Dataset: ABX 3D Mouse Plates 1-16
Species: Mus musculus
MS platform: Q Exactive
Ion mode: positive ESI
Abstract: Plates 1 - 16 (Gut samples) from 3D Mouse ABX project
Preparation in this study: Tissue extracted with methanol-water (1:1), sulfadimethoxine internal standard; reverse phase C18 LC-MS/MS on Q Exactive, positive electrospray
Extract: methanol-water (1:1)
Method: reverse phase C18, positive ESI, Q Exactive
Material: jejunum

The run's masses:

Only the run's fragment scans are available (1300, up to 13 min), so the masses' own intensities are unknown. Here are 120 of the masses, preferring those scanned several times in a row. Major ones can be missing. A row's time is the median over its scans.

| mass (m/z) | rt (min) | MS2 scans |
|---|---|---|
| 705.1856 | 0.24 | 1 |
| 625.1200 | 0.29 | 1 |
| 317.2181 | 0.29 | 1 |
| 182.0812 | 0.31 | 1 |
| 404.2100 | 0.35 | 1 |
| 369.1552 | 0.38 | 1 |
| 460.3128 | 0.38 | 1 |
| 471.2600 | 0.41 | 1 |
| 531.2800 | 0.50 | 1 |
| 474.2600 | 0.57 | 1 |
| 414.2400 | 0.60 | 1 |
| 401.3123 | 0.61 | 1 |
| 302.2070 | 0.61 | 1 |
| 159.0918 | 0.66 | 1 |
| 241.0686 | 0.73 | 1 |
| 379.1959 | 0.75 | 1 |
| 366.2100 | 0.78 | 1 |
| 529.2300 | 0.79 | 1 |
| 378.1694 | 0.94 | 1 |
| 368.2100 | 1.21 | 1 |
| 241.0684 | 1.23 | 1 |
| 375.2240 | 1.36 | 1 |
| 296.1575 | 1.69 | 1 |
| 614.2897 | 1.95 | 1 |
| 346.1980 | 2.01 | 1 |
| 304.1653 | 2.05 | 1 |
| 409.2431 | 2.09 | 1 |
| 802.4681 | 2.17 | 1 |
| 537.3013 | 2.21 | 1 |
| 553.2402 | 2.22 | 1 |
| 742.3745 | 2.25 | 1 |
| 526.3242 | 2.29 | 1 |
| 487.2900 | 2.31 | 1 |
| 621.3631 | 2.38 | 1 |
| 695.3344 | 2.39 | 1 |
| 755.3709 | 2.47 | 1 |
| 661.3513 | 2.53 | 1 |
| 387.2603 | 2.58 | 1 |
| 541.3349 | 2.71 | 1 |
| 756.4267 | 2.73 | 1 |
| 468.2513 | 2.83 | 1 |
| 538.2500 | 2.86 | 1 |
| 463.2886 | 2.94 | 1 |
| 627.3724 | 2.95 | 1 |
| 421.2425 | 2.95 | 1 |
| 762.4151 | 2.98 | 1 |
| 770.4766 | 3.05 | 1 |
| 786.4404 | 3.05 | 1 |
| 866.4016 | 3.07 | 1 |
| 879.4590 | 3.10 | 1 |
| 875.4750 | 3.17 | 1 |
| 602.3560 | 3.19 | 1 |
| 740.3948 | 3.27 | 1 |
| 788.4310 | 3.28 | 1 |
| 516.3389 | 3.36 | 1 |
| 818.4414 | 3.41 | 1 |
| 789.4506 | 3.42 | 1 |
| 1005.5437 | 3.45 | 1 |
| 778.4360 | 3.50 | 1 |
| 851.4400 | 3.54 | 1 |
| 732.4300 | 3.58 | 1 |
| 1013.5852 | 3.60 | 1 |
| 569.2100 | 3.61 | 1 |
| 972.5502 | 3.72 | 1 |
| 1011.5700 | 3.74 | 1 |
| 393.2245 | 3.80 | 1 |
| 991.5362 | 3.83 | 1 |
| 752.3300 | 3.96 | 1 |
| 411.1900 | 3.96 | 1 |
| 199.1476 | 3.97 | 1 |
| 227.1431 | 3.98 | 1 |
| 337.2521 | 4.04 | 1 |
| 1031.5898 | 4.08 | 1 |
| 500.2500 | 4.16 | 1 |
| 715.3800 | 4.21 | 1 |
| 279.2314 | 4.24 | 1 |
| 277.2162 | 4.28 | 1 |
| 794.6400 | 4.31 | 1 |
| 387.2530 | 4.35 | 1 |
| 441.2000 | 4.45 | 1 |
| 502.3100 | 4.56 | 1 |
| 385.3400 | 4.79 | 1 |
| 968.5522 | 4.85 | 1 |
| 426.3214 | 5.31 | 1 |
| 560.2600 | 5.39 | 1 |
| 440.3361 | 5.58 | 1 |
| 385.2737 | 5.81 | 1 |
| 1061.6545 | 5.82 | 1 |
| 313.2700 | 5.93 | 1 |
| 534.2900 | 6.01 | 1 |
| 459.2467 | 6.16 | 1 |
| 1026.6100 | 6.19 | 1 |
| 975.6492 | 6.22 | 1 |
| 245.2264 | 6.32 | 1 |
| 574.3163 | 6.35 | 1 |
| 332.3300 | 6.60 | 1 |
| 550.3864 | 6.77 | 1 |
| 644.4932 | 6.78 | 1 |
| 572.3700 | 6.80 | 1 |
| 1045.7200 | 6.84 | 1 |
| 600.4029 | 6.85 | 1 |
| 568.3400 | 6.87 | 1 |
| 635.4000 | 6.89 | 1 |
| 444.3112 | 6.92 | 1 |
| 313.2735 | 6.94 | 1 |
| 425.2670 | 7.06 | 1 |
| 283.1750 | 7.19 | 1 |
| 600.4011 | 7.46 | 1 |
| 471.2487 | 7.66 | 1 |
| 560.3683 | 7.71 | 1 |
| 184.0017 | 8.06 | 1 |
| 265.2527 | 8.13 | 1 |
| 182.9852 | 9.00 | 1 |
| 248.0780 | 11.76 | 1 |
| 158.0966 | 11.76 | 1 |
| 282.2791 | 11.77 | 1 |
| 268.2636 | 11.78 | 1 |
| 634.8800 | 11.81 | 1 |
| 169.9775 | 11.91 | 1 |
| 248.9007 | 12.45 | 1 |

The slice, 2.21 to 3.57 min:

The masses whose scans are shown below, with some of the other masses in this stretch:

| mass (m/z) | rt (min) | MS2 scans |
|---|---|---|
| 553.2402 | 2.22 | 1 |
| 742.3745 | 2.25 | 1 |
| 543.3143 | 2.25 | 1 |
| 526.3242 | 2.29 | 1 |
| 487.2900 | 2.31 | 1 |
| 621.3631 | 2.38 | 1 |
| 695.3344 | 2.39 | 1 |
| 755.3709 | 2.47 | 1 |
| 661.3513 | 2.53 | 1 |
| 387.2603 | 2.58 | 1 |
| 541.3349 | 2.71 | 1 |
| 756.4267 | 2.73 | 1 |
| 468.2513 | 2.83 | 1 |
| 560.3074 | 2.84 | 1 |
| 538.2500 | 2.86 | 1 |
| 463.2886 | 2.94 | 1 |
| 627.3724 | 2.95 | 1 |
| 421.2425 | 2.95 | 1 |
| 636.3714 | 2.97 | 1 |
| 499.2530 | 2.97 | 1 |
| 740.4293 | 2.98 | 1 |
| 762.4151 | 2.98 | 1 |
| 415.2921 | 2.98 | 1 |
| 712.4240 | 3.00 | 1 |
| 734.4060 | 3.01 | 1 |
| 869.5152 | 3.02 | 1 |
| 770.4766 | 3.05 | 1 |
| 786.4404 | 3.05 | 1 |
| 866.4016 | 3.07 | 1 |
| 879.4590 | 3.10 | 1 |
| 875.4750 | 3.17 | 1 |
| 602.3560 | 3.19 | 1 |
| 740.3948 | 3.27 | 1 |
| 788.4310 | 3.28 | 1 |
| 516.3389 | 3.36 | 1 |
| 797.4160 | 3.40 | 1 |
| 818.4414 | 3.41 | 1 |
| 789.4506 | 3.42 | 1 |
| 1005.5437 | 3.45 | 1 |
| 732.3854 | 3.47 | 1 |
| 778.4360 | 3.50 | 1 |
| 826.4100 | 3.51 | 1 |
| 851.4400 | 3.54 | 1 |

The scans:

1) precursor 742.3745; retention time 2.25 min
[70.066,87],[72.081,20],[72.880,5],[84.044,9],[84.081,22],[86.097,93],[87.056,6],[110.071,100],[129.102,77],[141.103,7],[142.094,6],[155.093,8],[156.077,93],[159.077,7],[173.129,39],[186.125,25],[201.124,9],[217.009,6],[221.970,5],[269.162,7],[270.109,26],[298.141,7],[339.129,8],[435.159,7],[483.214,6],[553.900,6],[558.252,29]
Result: Likely formula C31H51N9O12 ([M+H]+, ion C31H52N9O12+). Estimated probability 0.85. Likely class: Polypeptides. A better scan would help confirm this.
Peaks:
558.252 C22H36N7O10+
435.159 C13H23N8O9+
339.129 C13H23O10+
270.109 C11H16N3O5+
217.009 C6H5N2O7+
201.124 C9H17N2O3+
186.125 C8H16N3O2+
173.129 C8H17N2O2+
159.077 C6H11N2O3+
156.077 C6H10N3O2+
155.093 C6H11N4O+
141.103 C7H13N2O+
110.071 C5H8N3+
87.056 C3H7N2O+
86.097 C5H12N+
84.081 C5H10N+
84.044 C4H6NO+
72.081 C4H10N+
70.066 C4H8N+

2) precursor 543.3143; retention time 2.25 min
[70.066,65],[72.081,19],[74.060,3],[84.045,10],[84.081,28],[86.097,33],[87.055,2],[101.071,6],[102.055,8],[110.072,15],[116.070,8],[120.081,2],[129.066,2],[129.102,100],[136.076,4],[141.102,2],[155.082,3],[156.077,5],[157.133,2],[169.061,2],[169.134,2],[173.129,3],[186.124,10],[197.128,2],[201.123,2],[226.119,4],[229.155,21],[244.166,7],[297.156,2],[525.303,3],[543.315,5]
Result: Ion formula probably C24H43N6O8+. Estimated probability 0.89.
Peaks:
543.315 precursor
244.166 C11H22N3O3+
229.155 C11H21N2O3+
226.119 C10H16N3O3+
186.124 C8H16N3O2+
156.077 C6H10N3O2+
136.076 C8H10NO+
116.070 C5H10NO2+
110.072 C5H8N3+
102.055 C4H8NO2+
101.071 C4H9N2O+
86.097 C5H12N+
84.081 C5H10N+
84.045 C4H6NO+
72.081 C4H10N+
70.066 C4H8N+

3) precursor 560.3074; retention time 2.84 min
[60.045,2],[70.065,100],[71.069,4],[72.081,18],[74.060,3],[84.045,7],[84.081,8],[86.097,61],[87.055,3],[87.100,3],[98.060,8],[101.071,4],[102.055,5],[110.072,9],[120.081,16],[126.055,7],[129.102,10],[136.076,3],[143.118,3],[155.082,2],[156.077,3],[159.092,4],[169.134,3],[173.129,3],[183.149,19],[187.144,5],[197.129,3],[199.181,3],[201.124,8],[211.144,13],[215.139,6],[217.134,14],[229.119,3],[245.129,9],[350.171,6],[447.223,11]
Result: Likely formula C28H41N5O7 ([M+H]+, ion C28H42N5O7+). Estimated probability 0.91. Likely class: Polypeptides. A better scan would help confirm this.
Candidates for C28H41N5O7 [M+H]+, with the chance of each:
9% CC(C)C(N)C(=O)N1CCCC1C(=O)NC(Cc1ccccc1)C(=O)N1CCCC1C(=O)NC(C(=O)O)C(C)O (in silico)
5% CC(C)C(NC(=O)C1CCCN1)C(=O)NC(Cc1ccccc1)C(=O)N1CCCC1C(=O)NC(C(=O)O)C(C)O (in silico)
86% something else
Peaks:
447.223 C22H31N4O6+
350.171 C17H24N3O5+
245.129 C14H17N2O2+
217.134 C13H17N2O+
215.139 C10H19N2O3+
211.144 C11H19N2O2+
201.124 C9H17N2O3+
187.144 C9H19N2O2+
183.149 C10H19N2O+
159.092 C10H11N2+
126.055 C6H8NO2+
120.081 C8H10N+
110.072 C5H8N3+
102.055 C4H8NO2+
98.060 C5H8NO+
86.097 C5H12N+
84.081 C5H10N+
84.045 C4H6NO+
72.081 C4H10N+
70.065 C4H8N+

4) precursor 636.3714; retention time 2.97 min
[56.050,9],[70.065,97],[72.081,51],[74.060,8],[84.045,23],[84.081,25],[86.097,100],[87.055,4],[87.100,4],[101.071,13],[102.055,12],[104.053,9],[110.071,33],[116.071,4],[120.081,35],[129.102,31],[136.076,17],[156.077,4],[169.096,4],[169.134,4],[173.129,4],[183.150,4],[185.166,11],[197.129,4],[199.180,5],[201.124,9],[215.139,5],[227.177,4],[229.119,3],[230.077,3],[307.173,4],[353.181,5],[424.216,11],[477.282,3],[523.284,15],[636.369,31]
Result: Ion formula probably C28H51N7NaO8+. Another ion of the same compound would help confirm this. Estimated probability 0.60.
Peaks:
636.369 precursor
523.284 C22H40N6NaO7+
353.181 C14H26N4NaO5+
307.173 C10H23N6O5+
215.139 C10H19N2O3+
201.124 C9H17N2O3+
199.180 C11H23N2O+
197.129 C10H17N2O2+
185.166 C10H21N2O+
183.150 C10H19N2O+
173.129 C8H17N2O2+
169.134 C9H17N2O+
136.076 C8H10NO+
120.081 C8H10N+
116.071 C5H10NO2+
110.071 C5H8N3+
102.055 C4H8NO2+
101.071 C4H9N2O+
86.097 C5H12N+
84.081 C5H10N+
84.045 C4H6NO+
74.060 C3H8NO+
72.081 C4H10N+
70.065 C4H8N+
56.050 C3H6N+

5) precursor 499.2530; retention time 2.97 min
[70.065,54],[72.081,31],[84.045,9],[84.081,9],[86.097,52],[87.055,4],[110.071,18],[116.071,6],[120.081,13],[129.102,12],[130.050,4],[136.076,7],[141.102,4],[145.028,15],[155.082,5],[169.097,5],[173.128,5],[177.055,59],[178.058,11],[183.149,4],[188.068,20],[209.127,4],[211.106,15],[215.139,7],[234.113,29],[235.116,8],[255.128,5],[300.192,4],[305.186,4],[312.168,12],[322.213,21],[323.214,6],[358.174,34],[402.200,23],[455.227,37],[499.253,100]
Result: Likely formula C24H36N4O6 ([M+Na]+, ion C24H36N4NaO6+). A better scan would help confirm this. Estimated probability 0.89.
Candidates for C24H36N4O6 [M+Na]+, with the chance of each:
8% CCC(C)C(N)C(=O)NC(C(=O)NC(Cc1ccccc1)C(=O)N1CCCC1C(=O)O)C(C)O (in silico)
3% CCC(C)C(NC(=O)C(N)C(C)O)C(=O)NC(Cc1ccccc1)C(=O)N1CCCC1C(=O)O (in silico)
89% something else
Peaks:
499.253 precursor
455.227 C22H32N4NaO5+ loss of C2H4O
402.200 C19H29N3NaO5+ loss of C5H7NO
358.174 C17H25N3NaO4+
322.213 C17H28N3O3+
312.168 C16H23N3NaO2+
305.186 C17H25N2O3+
300.192 C14H26N3O4+
234.113 C13H16NO3+
215.139 C10H19N2O3+
211.106 C8H16N2NaO3+
209.127 C9H18N2NaO2+
188.068 C9H11NNaO2+
183.149 C10H19N2O+
177.055 C10H9O3+
173.128 C8H17N2O2+
169.097 C8H13N2O2+
155.082 C7H11N2O2+
145.028 C9H5O2+
141.102 C7H13N2O+
136.076 C8H10NO+
130.050 C5H8NO3+
120.081 C8H10N+
116.071 C5H10NO2+
110.071 C5H8N3+
87.055 C3H7N2O+
86.097 C5H12N+
84.081 C5H10N+
84.045 C4H6NO+
72.081 C4H10N+
70.065 C4H8N+

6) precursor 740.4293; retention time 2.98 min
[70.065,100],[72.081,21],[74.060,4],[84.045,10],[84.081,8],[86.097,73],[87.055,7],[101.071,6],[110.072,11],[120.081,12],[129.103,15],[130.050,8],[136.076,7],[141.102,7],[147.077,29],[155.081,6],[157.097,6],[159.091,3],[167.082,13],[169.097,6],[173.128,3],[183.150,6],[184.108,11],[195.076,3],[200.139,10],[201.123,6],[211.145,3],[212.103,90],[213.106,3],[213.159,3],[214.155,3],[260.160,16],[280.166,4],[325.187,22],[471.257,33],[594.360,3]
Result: By mass alone: 169.097 C8H13N2O2+, 167.082 C8H11N2O2+, 157.097 C7H13N2O2+, 155.081 C7H11N2O2+, 147.077 C5H11N2O3+, 141.102 C7H13N2O+, 136.076 C8H10NO+, 130.050 C5H8NO3+, 120.081 C8H10N+, 110.072 C5H8N3+, 101.071 C4H9N2O+, 87.055 C3H7N2O+, 86.097 C5H12N+, 84.081 C5H10N+, 84.045 C4H6NO+, 72.081 C4H10N+, 70.065 C4H8N+. Commonly read as 86.097 (leucine or isoleucine immonium), 70.065 (proline immonium), though other structures fit.

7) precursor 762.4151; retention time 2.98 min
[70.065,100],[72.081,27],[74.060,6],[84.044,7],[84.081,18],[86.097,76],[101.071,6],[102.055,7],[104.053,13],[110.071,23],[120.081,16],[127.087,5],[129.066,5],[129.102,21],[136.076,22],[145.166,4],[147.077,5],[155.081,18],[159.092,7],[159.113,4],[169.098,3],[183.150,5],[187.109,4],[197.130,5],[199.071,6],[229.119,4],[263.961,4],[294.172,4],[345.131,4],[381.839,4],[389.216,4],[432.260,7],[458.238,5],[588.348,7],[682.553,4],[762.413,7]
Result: By mass alone: 159.092 C10H11N2+, 136.076 C8H10NO+, 127.087 C6H11N2O+, 120.081 C8H10N+, 110.071 C5H8N3+, 102.055 C4H8NO2+, 101.071 C4H9N2O+, 86.097 C5H12N+, 84.081 C5H10N+, 84.044 C4H6NO+, 74.060 C3H8NO+, 72.081 C4H10N+, 70.065 C4H8N+. Commonly read as 136.076 (tyrosine immonium), 120.081 (phenylalanine immonium), 110.071 (histidine immonium), though other structures fit.

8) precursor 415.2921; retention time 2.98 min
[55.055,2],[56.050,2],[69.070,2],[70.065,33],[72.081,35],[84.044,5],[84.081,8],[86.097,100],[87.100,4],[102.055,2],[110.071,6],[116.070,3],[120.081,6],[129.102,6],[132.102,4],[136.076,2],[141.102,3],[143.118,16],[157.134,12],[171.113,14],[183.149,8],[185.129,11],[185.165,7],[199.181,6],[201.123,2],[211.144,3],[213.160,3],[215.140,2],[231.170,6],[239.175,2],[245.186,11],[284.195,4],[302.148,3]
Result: Tentatively CC(C)CC(NC(=O)C(CC(C)C)NC(=O)C(NC(=O)C(C)N)C(C)C)C(=O)O or a related isomer (C20H38N4O5, [M+H]+). Estimated probability 0.51. Likely class: Polypeptides.
Peaks:
245.186 C12H25N2O3+
231.170 C11H23N2O3+
199.181 C11H23N2O+
185.165 C10H21N2O+
185.129 C9H17N2O2+
183.149 C10H19N2O+
171.113 C8H15N2O2+
157.134 C8H17N2O+
143.118 C7H15N2O+
132.102 C6H14NO2+
120.081 C8H10N+
110.071 C5H8N3+
86.097 C5H12N+
84.081 C5H10N+
84.044 C4H6NO+
72.081 C4H10N+
70.065 C4H8N+

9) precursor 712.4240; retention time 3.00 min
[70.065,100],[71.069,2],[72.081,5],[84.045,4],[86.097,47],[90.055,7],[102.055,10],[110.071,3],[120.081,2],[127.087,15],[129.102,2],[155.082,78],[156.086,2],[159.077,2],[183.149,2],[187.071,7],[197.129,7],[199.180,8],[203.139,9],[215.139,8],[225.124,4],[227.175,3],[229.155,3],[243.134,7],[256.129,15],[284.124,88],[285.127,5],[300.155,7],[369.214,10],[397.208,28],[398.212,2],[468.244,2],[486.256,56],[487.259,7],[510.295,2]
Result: Likely formula C33H57N7O10 ([M+H]+, ion C33H58N7O10+). Estimated probability 0.86.
Peaks:
486.256 C21H36N5O8+
300.155 C13H22N3O5+
284.124 C12H18N3O5+
256.129 C11H18N3O4+
243.134 C11H19N2O4+
215.139 C10H19N2O3+
203.139 C9H19N2O3+
199.180 C11H23N2O+
197.129 C10H17N2O2+
187.071 C7H11N2O4+
155.082 C7H11N2O2+
127.087 C6H11N2O+
102.055 C4H8NO2+
90.055 C3H8NO2+
86.097 C5H12N+
72.081 C4H10N+
70.065 C4H8N+

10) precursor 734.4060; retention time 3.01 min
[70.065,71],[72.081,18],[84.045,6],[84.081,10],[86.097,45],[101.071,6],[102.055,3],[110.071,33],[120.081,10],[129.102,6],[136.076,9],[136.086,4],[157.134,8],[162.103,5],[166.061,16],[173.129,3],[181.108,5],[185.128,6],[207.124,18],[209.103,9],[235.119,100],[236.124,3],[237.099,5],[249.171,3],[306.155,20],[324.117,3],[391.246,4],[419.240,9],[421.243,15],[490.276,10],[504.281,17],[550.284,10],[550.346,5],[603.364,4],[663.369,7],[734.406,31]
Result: Comes out with scan 9, and the two masses fit one molecule, C33H57N7O10, as [M+H]+ there and [M+Na]+ here. The ion is then C33H57N7NaO10+.
Peaks:
734.406 precursor
663.369 C30H52N6NaO9+ loss of C3H5NO
235.119 C11H15N4O2+
209.103 C9H13N4O2+
207.124 C10H15N4O+
185.128 C9H17N2O2+
181.108 C8H13N4O+
166.061 C7H8N3O2+
162.103 C9H12N3+
157.134 C8H17N2O+
136.076 C8H10NO+
120.081 C8H10N+
110.071 C5H8N3+
101.071 C4H9N2O+
86.097 C5H12N+
84.081 C5H10N+
84.045 C4H6NO+
72.081 C4H10N+
70.065 C4H8N+

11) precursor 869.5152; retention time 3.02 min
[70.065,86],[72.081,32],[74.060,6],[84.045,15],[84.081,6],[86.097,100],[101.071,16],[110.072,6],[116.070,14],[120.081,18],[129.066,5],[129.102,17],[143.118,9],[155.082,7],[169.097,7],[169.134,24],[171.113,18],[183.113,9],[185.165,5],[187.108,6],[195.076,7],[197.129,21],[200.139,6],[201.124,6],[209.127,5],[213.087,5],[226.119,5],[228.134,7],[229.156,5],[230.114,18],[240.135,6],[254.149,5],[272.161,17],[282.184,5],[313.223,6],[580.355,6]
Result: Ion formula probably C44H69N8O10+. Another ion of the same compound would help confirm this. Estimated probability 0.53.
Peaks:
580.355 C25H50N5O10+
313.223 C15H29N4O3+
272.161 C12H22N3O4+
240.135 C11H18N3O3+
230.114 C9H16N3O4+
229.156 C11H21N2O3+
228.134 C10H18N3O3+
226.119 C10H16N3O3+
213.087 C9H13N2O4+
201.124 C9H17N2O3+
200.139 C9H18N3O2+
197.129 C10H17N2O2+
195.076 C9H11N2O3+
187.108 C8H15N2O3+
185.165 C10H21N2O+
183.113 C9H15N2O2+
171.113 C8H15N2O2+
169.134 C9H17N2O+
169.097 C8H13N2O2+
155.082 C7H11N2O2+
143.118 C7H15N2O+
129.066 C5H9N2O2+
120.081 C8H10N+
116.070 C5H10NO2+
110.072 C5H8N3+
101.071 C4H9N2O+
86.097 C5H12N+
84.081 C5H10N+
84.045 C4H6NO+
74.060 C3H8NO+
72.081 C4H10N+
70.065 C4H8N+

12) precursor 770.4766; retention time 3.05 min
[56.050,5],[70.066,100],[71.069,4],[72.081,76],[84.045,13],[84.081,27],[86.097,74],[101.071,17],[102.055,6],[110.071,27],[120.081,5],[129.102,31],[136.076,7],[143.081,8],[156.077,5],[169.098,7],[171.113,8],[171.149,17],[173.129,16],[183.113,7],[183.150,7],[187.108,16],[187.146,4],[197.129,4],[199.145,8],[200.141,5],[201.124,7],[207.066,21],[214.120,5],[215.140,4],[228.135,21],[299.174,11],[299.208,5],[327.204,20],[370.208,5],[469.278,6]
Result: By mass alone: 171.149 C9H19N2O+, 171.113 C8H15N2O2+, 143.081 C6H11N2O2+, 136.076 C8H10NO+, 120.081 C8H10N+, 110.071 C5H8N3+, 102.055 C4H8NO2+, 101.071 C4H9N2O+, 86.097 C5H12N+, 84.081 C5H10N+, 84.045 C4H6NO+, 72.081 C4H10N+, 70.066 C4H8N+, 56.050 C3H6N+. Commonly read as 110.071 (histidine immonium), 86.097 (leucine or isoleucine immonium), 84.081 (lysine or pipecolate immonium), though other structures fit.

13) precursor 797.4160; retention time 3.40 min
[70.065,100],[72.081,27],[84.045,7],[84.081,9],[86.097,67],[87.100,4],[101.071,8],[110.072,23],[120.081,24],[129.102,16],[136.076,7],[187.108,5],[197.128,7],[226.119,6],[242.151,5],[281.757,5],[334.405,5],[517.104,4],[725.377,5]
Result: By mass alone: 136.076 C8H10NO+, 120.081 C8H10N+, 110.072 C5H8N3+, 101.071 C4H9N2O+, 86.097 C5H12N+, 84.081 C5H10N+, 84.045 C4H6NO+, 72.081 C4H10N+, 70.065 C4H8N+. Commonly read as 120.081 (phenylalanine immonium), 110.072 (histidine immonium), 86.097 (leucine or isoleucine immonium), though other structures fit.

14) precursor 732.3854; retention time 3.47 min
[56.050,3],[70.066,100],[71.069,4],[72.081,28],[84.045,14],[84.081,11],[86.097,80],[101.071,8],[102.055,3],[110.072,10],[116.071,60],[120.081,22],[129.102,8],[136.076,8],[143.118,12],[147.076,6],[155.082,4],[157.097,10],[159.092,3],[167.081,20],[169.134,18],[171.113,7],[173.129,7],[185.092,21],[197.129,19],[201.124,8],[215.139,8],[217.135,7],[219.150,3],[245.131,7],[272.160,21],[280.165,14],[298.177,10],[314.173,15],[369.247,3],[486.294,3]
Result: Tentative formulas, best first: C41H54N3O9+, score 0.11. By mass alone: 173.129 C8H17N2O2+, 169.134 C9H17N2O+, 167.081 C8H11N2O2+, 157.097 C7H13N2O2+, 147.076 C5H11N2O3+, 143.118 C7H15N2O+, 136.076 C8H10NO+, 120.081 C8H10N+, 116.071 C5H10NO2+, 110.072 C5H8N3+, 101.071 C4H9N2O+, 86.097 C5H12N+, 84.081 C5H10N+, 84.045 C4H6NO+, 72.081 C4H10N+, 70.066 C4H8N+. Commonly read as 120.081 (phenylalanine immonium), 86.097 (leucine or isoleucine immonium), 70.066 (proline immonium), though other structures fit.

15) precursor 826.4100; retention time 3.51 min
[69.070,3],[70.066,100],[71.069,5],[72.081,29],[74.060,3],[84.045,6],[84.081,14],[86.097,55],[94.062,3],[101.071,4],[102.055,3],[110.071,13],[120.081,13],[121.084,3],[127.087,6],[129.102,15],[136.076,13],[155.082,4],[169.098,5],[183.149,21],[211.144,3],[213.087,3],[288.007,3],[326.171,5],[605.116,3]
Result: By mass alone: 136.076 C8H10NO+, 127.087 C6H11N2O+, 120.081 C8H10N+, 110.071 C5H8N3+, 86.097 C5H12N+, 84.081 C5H10N+, 84.045 C4H6NO+, 72.081 C4H10N+, 70.066 C4H8N+. Commonly read as 86.097 (leucine or isoleucine immonium), 70.066 (proline immonium), though other structures fit.

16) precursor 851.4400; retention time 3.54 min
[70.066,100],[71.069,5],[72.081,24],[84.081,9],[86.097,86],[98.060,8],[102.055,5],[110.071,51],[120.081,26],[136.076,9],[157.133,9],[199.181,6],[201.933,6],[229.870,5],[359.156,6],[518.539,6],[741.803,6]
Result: By mass alone: 157.133 C8H17N2O+, 136.076 C8H10NO+, 120.081 C8H10N+, 110.071 C5H8N3+, 102.055 C4H8NO2+, 98.060 C5H8NO+, 86.097 C5H12N+, 84.081 C5H10N+, 72.081 C4H10N+, 70.066 C4H8N+. Commonly read as 120.081 (phenylalanine immonium), 110.071 (histidine immonium), 86.097 (leucine or isoleucine immonium), though other structures fit.

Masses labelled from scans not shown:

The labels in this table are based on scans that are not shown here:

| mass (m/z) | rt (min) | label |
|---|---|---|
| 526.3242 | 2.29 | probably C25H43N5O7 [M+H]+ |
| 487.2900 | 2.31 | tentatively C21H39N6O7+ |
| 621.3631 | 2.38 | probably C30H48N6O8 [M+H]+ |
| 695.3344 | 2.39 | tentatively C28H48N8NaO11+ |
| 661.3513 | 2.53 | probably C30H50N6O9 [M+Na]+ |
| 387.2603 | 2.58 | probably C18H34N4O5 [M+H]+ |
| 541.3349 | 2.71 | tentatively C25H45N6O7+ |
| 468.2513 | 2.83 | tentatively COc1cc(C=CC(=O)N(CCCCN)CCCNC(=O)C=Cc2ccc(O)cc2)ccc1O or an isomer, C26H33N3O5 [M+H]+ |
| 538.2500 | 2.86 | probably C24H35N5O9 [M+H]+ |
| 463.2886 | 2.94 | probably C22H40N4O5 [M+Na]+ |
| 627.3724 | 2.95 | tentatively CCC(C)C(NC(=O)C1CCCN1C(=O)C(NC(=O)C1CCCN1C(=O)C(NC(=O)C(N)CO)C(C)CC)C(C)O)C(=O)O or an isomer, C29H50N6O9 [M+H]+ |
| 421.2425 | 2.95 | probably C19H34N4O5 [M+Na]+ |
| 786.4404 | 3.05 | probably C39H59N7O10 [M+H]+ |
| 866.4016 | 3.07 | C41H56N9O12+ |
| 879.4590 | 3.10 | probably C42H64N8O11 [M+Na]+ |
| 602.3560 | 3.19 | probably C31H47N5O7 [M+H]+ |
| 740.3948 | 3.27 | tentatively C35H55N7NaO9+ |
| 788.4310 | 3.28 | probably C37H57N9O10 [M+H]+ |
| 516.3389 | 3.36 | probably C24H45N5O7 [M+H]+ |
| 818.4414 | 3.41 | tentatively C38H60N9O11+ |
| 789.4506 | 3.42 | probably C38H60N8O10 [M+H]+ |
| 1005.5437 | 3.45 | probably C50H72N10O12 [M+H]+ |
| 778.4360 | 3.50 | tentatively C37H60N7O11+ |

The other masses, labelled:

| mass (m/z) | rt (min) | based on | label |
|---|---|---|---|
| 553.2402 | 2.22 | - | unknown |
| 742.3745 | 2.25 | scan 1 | probably C31H51N9O12 [M+H]+ |
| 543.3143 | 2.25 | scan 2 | tentatively C24H43N6O8+ |
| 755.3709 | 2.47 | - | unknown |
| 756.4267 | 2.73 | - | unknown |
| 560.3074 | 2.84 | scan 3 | probably C28H41N5O7 [M+H]+ |
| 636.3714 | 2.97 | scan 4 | tentatively C28H51N7NaO8+ |
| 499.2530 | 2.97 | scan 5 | probably C24H36N4O6 [M+Na]+ |
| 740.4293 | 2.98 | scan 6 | unknown |
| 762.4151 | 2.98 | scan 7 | unknown |
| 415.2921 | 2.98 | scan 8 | tentatively CC(C)CC(NC(=O)C(CC(C)C)NC(=O)C(NC(=O)C(C)N)C(C)C)C(=O)O or an isomer, C20H38N4O5 [M+H]+ |
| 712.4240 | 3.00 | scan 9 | probably C33H57N7O10 [M+H]+ |
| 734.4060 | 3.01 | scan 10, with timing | probably [M+Na]+ of the molecule that gives 712.4240 (C33H57N7O10) |
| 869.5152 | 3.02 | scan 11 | tentatively C44H69N8O10+ |
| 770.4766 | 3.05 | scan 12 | unknown |
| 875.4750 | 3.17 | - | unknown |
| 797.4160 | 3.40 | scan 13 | unknown |
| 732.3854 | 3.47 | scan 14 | unknown |
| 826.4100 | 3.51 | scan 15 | unknown |
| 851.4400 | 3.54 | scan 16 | unknown |

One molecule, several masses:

- At 3.00 min, 2 masses probably come from one molecule, C33H57N7O10: 712.4240 [M+H]+ and 734.4060 [M+Na]+.